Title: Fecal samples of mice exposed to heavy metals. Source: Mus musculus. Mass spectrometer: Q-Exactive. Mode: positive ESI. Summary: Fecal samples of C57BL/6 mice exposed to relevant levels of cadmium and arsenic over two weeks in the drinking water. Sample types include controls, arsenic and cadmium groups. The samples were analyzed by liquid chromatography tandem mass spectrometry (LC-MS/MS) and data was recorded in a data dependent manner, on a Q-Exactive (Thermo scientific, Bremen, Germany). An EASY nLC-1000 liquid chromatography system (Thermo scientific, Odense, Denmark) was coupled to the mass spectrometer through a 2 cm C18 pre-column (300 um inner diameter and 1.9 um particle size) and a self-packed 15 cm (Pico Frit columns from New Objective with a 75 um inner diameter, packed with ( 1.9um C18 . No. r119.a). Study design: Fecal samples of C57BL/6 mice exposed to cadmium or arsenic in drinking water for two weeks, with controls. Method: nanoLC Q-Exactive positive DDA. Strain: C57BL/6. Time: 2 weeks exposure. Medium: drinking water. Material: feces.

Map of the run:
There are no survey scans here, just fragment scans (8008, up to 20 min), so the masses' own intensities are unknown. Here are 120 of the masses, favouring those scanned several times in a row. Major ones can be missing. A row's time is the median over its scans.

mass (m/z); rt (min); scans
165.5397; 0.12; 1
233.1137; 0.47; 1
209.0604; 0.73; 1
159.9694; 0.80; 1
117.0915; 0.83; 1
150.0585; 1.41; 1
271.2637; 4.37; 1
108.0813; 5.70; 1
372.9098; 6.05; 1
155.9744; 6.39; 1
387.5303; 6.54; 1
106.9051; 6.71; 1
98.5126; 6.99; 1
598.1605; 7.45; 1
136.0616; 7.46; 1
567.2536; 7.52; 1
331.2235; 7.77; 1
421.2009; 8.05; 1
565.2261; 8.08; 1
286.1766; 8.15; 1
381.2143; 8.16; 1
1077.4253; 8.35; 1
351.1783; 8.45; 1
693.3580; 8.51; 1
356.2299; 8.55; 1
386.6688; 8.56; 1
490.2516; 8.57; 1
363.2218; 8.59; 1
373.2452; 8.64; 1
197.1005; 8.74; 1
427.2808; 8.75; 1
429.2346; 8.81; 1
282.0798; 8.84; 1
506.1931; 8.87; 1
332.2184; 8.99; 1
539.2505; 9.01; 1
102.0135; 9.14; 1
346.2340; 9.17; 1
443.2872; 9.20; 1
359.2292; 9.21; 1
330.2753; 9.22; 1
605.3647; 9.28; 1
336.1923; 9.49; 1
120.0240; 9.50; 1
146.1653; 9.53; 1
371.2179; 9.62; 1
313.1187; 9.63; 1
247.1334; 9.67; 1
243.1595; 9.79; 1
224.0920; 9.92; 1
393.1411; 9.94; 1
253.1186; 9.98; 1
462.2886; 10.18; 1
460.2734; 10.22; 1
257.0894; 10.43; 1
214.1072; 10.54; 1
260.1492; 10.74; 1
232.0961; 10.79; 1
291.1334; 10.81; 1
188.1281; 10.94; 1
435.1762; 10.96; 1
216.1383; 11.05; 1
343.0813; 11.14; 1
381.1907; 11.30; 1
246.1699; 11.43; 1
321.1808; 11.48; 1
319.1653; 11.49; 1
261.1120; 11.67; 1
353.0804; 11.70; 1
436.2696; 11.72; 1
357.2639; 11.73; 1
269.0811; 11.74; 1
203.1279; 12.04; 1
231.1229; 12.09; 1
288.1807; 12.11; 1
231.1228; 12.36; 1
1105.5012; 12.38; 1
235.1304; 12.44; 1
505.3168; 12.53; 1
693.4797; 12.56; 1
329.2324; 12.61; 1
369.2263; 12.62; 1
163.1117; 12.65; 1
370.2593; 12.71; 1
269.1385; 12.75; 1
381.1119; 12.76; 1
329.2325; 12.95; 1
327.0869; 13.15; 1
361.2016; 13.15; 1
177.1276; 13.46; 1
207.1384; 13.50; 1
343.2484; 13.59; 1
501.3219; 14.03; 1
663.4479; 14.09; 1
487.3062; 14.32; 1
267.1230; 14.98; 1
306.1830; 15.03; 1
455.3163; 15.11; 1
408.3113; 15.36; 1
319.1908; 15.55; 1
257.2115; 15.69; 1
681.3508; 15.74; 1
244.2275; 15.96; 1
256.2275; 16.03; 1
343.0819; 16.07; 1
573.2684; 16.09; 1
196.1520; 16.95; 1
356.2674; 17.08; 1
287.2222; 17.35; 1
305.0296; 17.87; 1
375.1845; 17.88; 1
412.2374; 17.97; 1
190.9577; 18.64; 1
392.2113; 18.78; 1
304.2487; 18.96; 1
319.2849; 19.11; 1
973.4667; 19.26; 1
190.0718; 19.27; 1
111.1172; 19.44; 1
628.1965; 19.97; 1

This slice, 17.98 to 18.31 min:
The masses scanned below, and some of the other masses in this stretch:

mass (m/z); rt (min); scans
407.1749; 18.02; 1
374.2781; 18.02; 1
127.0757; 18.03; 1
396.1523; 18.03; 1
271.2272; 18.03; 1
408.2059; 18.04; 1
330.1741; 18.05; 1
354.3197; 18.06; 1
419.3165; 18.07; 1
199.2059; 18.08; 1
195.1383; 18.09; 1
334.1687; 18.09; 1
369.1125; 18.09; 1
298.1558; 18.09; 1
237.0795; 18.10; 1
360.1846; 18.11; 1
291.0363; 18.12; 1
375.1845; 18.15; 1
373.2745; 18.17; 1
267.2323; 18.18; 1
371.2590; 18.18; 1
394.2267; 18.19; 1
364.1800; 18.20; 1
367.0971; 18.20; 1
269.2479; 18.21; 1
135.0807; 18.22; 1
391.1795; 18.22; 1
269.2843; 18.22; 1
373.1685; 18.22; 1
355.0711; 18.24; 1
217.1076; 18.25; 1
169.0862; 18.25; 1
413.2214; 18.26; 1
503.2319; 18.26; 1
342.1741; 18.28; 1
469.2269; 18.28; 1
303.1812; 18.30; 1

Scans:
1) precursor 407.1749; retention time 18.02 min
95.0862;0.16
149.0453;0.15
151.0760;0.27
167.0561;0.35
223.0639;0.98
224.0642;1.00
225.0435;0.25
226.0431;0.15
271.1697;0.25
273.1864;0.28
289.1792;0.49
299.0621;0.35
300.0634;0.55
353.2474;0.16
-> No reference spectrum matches. Formula: undetermined. Low-mass fragments fit 149.0453 C5H9O5+, 95.0862 C7H11+.

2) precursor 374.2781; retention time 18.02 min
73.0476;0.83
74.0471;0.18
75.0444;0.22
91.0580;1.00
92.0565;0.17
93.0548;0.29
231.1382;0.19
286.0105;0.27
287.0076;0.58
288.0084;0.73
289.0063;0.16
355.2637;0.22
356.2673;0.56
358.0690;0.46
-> Ion formula C24H37O3+; adduct and structure open. The selected precursor is its M+1 isotope peak.

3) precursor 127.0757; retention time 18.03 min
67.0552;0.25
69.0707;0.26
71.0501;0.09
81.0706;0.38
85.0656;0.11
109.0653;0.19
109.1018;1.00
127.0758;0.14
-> Ion C7H11O2+, likely [M+H]+ of C7H10O2; structure open. (p = 0.87).
Fragment ions:
- 67.0552 C5H7+ (C2H4O2 lost)
- 69.0707 C5H9+ (C2H2O2 lost)
- 71.0501 C4H7O+ (C3H4O lost)
- 81.0706 C6H9+ (CH2O2 lost)
- 85.0656 C5H9O+ (C2H2O lost)
- 109.0653 C7H9O+ (H2O lost)
- 127.0758 precursor

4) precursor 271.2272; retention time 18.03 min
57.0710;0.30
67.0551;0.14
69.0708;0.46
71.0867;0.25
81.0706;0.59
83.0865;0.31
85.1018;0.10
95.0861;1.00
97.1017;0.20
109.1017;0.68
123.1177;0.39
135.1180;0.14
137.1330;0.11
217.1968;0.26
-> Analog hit: 8-hydroxy-8-(3-octyloxiran-2-yl)octanoic acid | CCCCCCCCC1OC1C(O)CCCCCCC(=O)O | [M+H]+ | delta -44.0262 | -C2H4O. 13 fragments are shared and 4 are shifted. So [M+H]+ of C16H30O3. The formula is firmer than the structure.
Fragment ions:
- 57.0710 C4H9+
- 67.0551 C5H7+
- 69.0708 C5H9+
- 71.0867 C5H11+
- 81.0706 C6H9+
- 83.0865 C6H11+
- 95.0861 C7H11+
- 97.1017 C7H13+
- 109.1017 C8H13+
- 123.1177 C9H15+
- 135.1180 C10H15+
- 137.1330 C10H17+
- 217.1968 C16H25+ (3 H2O lost)

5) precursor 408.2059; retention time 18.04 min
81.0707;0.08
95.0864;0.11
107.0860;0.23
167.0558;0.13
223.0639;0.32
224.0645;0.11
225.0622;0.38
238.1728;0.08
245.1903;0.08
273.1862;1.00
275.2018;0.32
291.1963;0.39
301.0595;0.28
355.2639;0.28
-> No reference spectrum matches. Formula: undetermined. Low-mass fragments fit 107.0860 C8H11+, 95.0864 C7H11+, 81.0707 C6H9+.

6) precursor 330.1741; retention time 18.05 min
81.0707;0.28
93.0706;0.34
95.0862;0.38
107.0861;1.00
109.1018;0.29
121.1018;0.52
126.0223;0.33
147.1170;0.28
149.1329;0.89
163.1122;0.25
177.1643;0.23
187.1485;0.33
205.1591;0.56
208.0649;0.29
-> Ion formula probably C16H28NO4S+. This scan alone may not settle the call. (p = 0.78).
Fragment ions:
- 81.0707 C6H9+
- 93.0706 C7H9+
- 95.0862 C7H11+
- 107.0861 C8H11+
- 109.1018 C8H13+
- 121.1018 C9H13+
- 126.0223 C2H8NO3S+
- 147.1170 C11H15+
- 149.1329 C11H17+
- 163.1122 C11H15O+
- 177.1643 C13H21+
- 187.1485 C14H19+
- 205.1591 C14H21O+
- 208.0649 C7H14NO4S+

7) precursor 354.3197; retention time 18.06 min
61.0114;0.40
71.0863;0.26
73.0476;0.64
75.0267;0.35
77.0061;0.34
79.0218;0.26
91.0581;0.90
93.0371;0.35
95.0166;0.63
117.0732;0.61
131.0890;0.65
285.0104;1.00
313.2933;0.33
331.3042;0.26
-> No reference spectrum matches. Formula: undetermined. Low-mass fragments fit 71.0863 C5H11+.

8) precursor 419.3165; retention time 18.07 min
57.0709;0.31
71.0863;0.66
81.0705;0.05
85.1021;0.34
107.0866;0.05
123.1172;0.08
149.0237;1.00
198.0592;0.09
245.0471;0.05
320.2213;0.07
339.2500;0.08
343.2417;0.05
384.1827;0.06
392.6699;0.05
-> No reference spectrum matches. Tentative formulas, best first: C26H43O4+, score 0.88. Assuming C26H43O4+: assigned ions: 149.0237 C8H5O3+, 123.1172 C9H15+, 107.0866 C8H11+, 85.1021 C6H13+, 81.0705 C6H9+, 71.0863 C5H11+, 57.0709 C4H9+.

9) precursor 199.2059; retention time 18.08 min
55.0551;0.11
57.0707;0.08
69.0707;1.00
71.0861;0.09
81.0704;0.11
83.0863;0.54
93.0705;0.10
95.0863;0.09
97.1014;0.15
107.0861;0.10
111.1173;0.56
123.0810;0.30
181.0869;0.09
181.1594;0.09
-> Ion C13H27O+, likely [M+H]+ of C13H26O; structure open. (p = 0.93).
Fragment ions:
- 55.0551 C4H7+
- 57.0707 C4H9+
- 69.0707 C5H9+
- 71.0861 C5H11+
- 81.0704 C6H9+
- 83.0863 C6H11+
- 95.0863 C7H11+
- 97.1014 C7H13+
- 111.1173 C8H15+ (C5H12O lost)

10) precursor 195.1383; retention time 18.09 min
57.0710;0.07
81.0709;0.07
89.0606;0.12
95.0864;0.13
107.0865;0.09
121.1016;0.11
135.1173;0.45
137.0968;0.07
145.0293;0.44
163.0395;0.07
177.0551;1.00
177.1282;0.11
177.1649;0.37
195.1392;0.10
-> Ion C12H19O2+, likely [M+H]+ of C12H18O2; structure open. Much of the strong signal is not assigned to this ion.

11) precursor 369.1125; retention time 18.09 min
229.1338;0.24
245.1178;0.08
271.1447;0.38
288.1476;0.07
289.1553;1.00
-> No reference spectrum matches. Tentative formulas, best first: C16H21N2O6S+, score 0.42.

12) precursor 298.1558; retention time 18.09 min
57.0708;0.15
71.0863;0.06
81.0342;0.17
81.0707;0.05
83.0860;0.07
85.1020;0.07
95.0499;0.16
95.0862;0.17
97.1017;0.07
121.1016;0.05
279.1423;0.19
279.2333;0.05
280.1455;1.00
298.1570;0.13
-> Ion C17H20N3O2+; neutral C17H19N3O2, RDBE 10; structure open.
Fragment ions:
- 57.0708 C4H9+
- 71.0863 C5H11+
- 81.0342 C5H5O+
- 81.0707 C6H9+
- 83.0860 C6H11+
- 85.1020 C6H13+
- 95.0499 C6H7O+
- 95.0862 C7H11+
- 97.1017 C7H13+
- 121.1016 C9H13+
- 280.1455 C17H18N3O+ (H2O lost)
- 298.1570 precursor

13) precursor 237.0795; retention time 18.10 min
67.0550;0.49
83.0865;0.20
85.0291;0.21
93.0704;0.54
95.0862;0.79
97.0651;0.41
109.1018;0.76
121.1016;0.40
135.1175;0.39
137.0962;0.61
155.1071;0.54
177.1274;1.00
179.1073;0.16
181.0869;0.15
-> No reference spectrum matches. Formula: undetermined. Low-mass fragments fit 121.1016 C9H13+, 109.1018 C8H13+, 97.0651 C6H9O+, 95.0862 C7H11+, 93.0704 C7H9+, 85.0291 C4H5O2+, 83.0865 C6H11+, 67.0550 C5H7+.

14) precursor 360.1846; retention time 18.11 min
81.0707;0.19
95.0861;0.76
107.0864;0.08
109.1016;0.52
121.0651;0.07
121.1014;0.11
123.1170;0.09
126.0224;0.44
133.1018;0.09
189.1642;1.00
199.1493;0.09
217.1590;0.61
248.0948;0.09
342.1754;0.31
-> Ion C17H30NO5S+, likely [M+H]+ of C17H29NO5S; structure open. (p = 0.74).
Fragment ions:
- 81.0707 C6H9+
- 95.0861 C7H11+
- 107.0864 C8H11+
- 109.1016 C8H13+
- 121.0651 C8H9O+
- 121.1014 C9H13+
- 123.1170 C9H15+
- 126.0224 C2H8NO3S+
- 133.1018 C10H13+
- 189.1642 C14H21+
- 199.1493 C15H19+
- 217.1590 C15H21O+
- 342.1754 C17H28NO4S+ (H2O lost)

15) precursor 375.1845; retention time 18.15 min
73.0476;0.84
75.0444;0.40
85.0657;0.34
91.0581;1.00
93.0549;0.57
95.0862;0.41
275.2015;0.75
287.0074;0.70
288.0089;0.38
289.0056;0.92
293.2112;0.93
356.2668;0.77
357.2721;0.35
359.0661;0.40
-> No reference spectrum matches. Formula: undetermined. Low-mass fragments fit 95.0862 C7H11+, 93.0549 C3H9O3+, 85.0657 C5H9O+, 75.0444 C3H7O2+.

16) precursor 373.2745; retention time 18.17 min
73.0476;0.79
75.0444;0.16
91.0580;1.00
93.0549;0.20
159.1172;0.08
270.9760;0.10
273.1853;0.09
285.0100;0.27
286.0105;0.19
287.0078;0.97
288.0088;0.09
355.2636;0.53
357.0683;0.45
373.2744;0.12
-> Ion formula probably C24H37O3+. Much of the strong signal is not assigned to this ion.

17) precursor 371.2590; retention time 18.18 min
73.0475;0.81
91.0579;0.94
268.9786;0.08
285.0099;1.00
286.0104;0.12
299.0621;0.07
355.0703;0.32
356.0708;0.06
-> Likely siloxane background ion. (p = 0.95)

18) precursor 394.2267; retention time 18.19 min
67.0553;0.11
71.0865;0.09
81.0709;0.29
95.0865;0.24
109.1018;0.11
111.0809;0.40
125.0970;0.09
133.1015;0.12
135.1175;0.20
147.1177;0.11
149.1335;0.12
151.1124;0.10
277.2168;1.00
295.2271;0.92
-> Ion formula probably C18H36NO6S+. (p = 0.50).
Fragment ions:
- 67.0553 C5H7+
- 71.0865 C5H11+
- 81.0709 C6H9+
- 95.0865 C7H11+
- 109.1018 C8H13+
- 111.0809 C7H11O+
- 125.0970 C8H13O+
- 133.1015 C10H13+
- 135.1175 C10H15+
- 147.1177 C11H15+
- 149.1335 C11H17+
- 151.1124 C10H15O+
- 295.2271 C18H31O3+

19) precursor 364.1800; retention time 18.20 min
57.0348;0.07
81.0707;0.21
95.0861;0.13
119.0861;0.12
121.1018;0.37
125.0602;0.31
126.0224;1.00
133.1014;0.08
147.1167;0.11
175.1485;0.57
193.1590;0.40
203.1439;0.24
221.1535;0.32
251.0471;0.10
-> Ion formula probably C16H30NO6S+. (p = 0.51).
Fragment ions:
- 81.0707 C6H9+
- 95.0861 C7H11+
- 119.0861 C9H11+
- 121.1018 C9H13+
- 125.0602 C7H9O2+
- 126.0224 C2H8NO3S+
- 133.1014 C10H13+
- 147.1167 C11H15+
- 175.1485 C13H19+
- 193.1590 C13H21O+
- 203.1439 C14H19O+

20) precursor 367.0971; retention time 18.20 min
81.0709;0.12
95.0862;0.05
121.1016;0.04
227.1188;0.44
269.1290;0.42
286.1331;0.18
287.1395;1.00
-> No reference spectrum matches. Tentative formulas, best first: C16H19N2O6S+, score 0.40. Low-mass fragments fit 81.0709 C6H9+.

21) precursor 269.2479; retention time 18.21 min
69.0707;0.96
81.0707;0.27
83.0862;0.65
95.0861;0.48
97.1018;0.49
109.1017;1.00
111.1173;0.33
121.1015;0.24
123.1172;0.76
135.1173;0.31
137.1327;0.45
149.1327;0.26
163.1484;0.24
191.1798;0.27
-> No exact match. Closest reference: FA 16:1 ([M+H]+ 255.2319), shifted by +14.0157 (+CH2). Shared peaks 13, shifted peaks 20. That gives C17H32O2 ([M+H]+). Reads as one more CH2 (methylated form or homolog). Treat the relationship as a lead only.
Fragment ions:
- 69.0707 C5H9+
- 81.0707 C6H9+
- 83.0862 C6H11+
- 95.0861 C7H11+
- 97.1018 C7H13+
- 109.1017 C8H13+
- 111.1173 C8H15+
- 121.1015 C9H13+
- 123.1172 C9H15+
- 135.1173 C10H15+
- 137.1327 C10H17+
- 191.1798 C14H23+

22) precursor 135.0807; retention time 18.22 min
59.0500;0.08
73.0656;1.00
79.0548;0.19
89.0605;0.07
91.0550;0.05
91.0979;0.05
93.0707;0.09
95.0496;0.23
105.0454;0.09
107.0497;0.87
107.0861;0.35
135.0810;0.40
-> Ion formula C9H11O+; adduct and structure open. (p = 1.00).
Fragment ions:
- 59.0500 C3H7O+ (C6H4 lost)
- 79.0548 C6H7+ (C3H4O lost)
- 91.0550 C7H7+ (C2H4O lost)
- 93.0707 C7H9+ (C2H2O lost)
- 95.0496 C6H7O+ (C3H4 lost)
- 107.0497 C7H7O+ (C2H4 lost)
- 107.0861 C8H11+ (CO lost)
- 135.0810 precursor

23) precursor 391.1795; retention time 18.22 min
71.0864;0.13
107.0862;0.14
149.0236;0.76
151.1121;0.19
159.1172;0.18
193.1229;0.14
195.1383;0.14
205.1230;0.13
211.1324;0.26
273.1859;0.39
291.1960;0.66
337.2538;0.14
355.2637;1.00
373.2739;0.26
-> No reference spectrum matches. Formula: undetermined. Low-mass fragments fit 159.1172 C12H15+, 107.0862 C8H11+, 71.0864 C5H11+.

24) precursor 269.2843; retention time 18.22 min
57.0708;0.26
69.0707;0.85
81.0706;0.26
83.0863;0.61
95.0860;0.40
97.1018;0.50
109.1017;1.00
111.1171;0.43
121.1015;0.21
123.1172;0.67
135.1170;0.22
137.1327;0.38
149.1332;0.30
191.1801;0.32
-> Ion C18H37O+, likely [M+H]+ of C18H36O; structure open. (p = 0.92).
Fragment ions:
- 57.0708 C4H9+
- 69.0707 C5H9+
- 81.0706 C6H9+
- 83.0863 C6H11+
- 95.0860 C7H11+
- 97.1018 C7H13+
- 109.1017 C8H13+
- 111.1171 C8H15+
- 123.1172 C9H15+
- 137.1327 C10H17+

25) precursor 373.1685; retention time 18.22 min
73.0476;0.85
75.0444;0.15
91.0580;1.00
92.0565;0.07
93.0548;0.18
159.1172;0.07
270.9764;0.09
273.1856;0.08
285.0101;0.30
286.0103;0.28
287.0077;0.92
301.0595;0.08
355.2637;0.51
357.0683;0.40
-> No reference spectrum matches. Formula: undetermined. Low-mass fragments fit 159.1172 C12H15+, 93.0548 C3H9O3+, 75.0444 C3H7O2+.

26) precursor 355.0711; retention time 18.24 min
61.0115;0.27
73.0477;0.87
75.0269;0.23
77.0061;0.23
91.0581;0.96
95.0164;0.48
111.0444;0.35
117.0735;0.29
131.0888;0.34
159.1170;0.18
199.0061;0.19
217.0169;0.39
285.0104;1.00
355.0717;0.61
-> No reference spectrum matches. Formula: undetermined. Low-mass fragments fit 111.0444 C6H7O2+.

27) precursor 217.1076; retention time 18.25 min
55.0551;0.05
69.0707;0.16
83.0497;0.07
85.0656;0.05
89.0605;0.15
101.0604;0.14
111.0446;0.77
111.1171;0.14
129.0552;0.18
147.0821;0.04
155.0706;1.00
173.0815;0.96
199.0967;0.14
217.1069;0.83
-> [M+H]+ of C10H16O5; best candidate, uncertain: Lactone G (AA-DEG), O=C1CCCCC(=O)OCCOCCO1. (p = 0.61).
Candidates for C10H16O5 [M+H]+, with the chance of each:
- Lactone G (AA-DEG), O=C1CCCCC(=O)OCCOCCO1 0.61
- other 0.39
Fragment ions:
- 55.0551 C4H7+
- 69.0707 C5H9+
- 83.0497 C5H7O+
- 85.0656 C5H9O+
- 89.0605 C4H9O2+
- 101.0604 C5H9O2+
- 111.0446 C6H7O2+
- 111.1171 C8H15+
- 129.0552 C6H9O3+ (C4H8O2 lost)
- 155.0706 C8H11O3+ (C2H6O2 lost)
- 173.0815 C8H13O4+ (C2H4O lost)
- 199.0967 C10H15O4+ (H2O lost)
- 217.1069 precursor

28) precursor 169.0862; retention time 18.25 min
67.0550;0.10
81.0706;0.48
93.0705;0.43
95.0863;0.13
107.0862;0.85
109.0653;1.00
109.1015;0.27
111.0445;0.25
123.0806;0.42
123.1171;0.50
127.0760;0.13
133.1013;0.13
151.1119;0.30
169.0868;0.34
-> Ion C9H13O3+, likely [M+H]+ of C9H12O3; structure open. (p = 0.76).
Fragment ions:
- 67.0550 C5H7+
- 81.0706 C6H9+ (C3H4O3 lost)
- 93.0705 C7H9+ (C2H4O3 lost)
- 95.0863 C7H11+ (C2H2O3 lost)
- 107.0862 C8H11+ (CH2O3 lost)
- 109.0653 C7H9O+ (C2H4O2 lost)
- 111.0445 C6H7O2+ (C3H6O lost)
- 123.0806 C8H11O+ (CH2O2 lost)
- 127.0760 C7H11O2+ (C2H2O lost)
- 169.0868 precursor

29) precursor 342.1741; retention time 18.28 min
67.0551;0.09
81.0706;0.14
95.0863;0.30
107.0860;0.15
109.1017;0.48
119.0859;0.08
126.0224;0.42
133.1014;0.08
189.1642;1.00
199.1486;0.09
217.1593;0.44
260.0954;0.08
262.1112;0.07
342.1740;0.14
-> Ion formula C17H28NO4S+; adduct and structure open. (p = 0.98). Class: Prenol lipids.
Fragment ions:
- 67.0551 C5H7+
- 81.0706 C6H9+
- 95.0863 C7H11+
- 107.0860 C8H11+
- 109.1017 C8H13+
- 119.0859 C9H11+
- 126.0224 C2H8NO3S+
- 133.1014 C10H13+
- 189.1642 C14H21+
- 199.1486 C15H19+
- 217.1593 C15H21O+
- 260.0954 C11H18NO4S+ (C6H10 lost)
- 262.1112 C11H20NO4S+ (C6H8 lost)
- 342.1740 precursor

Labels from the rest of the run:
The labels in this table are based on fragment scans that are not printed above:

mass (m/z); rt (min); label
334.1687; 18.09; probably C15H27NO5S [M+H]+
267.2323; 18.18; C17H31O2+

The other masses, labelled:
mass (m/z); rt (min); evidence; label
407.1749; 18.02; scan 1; not assigned
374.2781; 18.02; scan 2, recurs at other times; perhaps an isotope peak of C24H37O3+ (perhaps background, or a peak's tail)
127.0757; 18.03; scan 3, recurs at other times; probably C7H10O2 [M+H]+ (perhaps background, or a peak's tail)
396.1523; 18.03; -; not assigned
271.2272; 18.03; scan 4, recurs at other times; probably C16H30O3 [M+H]+ (perhaps background, or a peak's tail)
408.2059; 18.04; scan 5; not assigned
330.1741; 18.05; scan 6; tentatively C16H28NO4S+
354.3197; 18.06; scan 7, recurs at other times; not assigned (perhaps background, or a peak's tail)
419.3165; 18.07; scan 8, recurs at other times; not assigned (perhaps background, or a peak's tail)
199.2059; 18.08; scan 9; probably C13H26O [M+H]+
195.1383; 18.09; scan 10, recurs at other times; probably C12H18O2 [M+H]+ (the spectrum may be mixed) (perhaps background, or a peak's tail)
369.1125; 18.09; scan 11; not assigned
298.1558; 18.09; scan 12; C17H20N3O2+
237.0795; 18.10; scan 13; not assigned
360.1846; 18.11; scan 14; probably C17H29NO5S [M+H]+
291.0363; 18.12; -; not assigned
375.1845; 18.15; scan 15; not assigned
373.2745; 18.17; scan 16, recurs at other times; tentatively C24H37O3+ (the spectrum may be mixed) (perhaps background, or a peak's tail)
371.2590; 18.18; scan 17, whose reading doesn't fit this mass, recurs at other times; not assigned (perhaps background, or a peak's tail)
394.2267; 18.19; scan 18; tentatively C18H36NO6S+
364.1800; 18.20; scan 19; tentatively C16H30NO6S+
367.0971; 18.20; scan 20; not assigned
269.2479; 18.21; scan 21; probably C17H32O2 [M+H]+
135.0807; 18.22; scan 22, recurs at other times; C9H11O+ (perhaps background, or a peak's tail)
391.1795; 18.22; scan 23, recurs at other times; not assigned (perhaps background, or a peak's tail)
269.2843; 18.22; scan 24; probably C18H36O [M+H]+
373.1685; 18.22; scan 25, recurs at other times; not assigned (perhaps background, or a peak's tail)
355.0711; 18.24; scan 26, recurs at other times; not assigned (perhaps background, or a peak's tail)
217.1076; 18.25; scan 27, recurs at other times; tentatively Lactone G (AA-DEG), C10H16O5 [M+H]+, usually a lab contaminant (perhaps background, or a peak's tail)
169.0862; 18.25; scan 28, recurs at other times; probably C9H12O3 [M+H]+ (perhaps background, or a peak's tail)
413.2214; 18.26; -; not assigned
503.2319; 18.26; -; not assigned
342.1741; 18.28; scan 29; C17H28NO4S+
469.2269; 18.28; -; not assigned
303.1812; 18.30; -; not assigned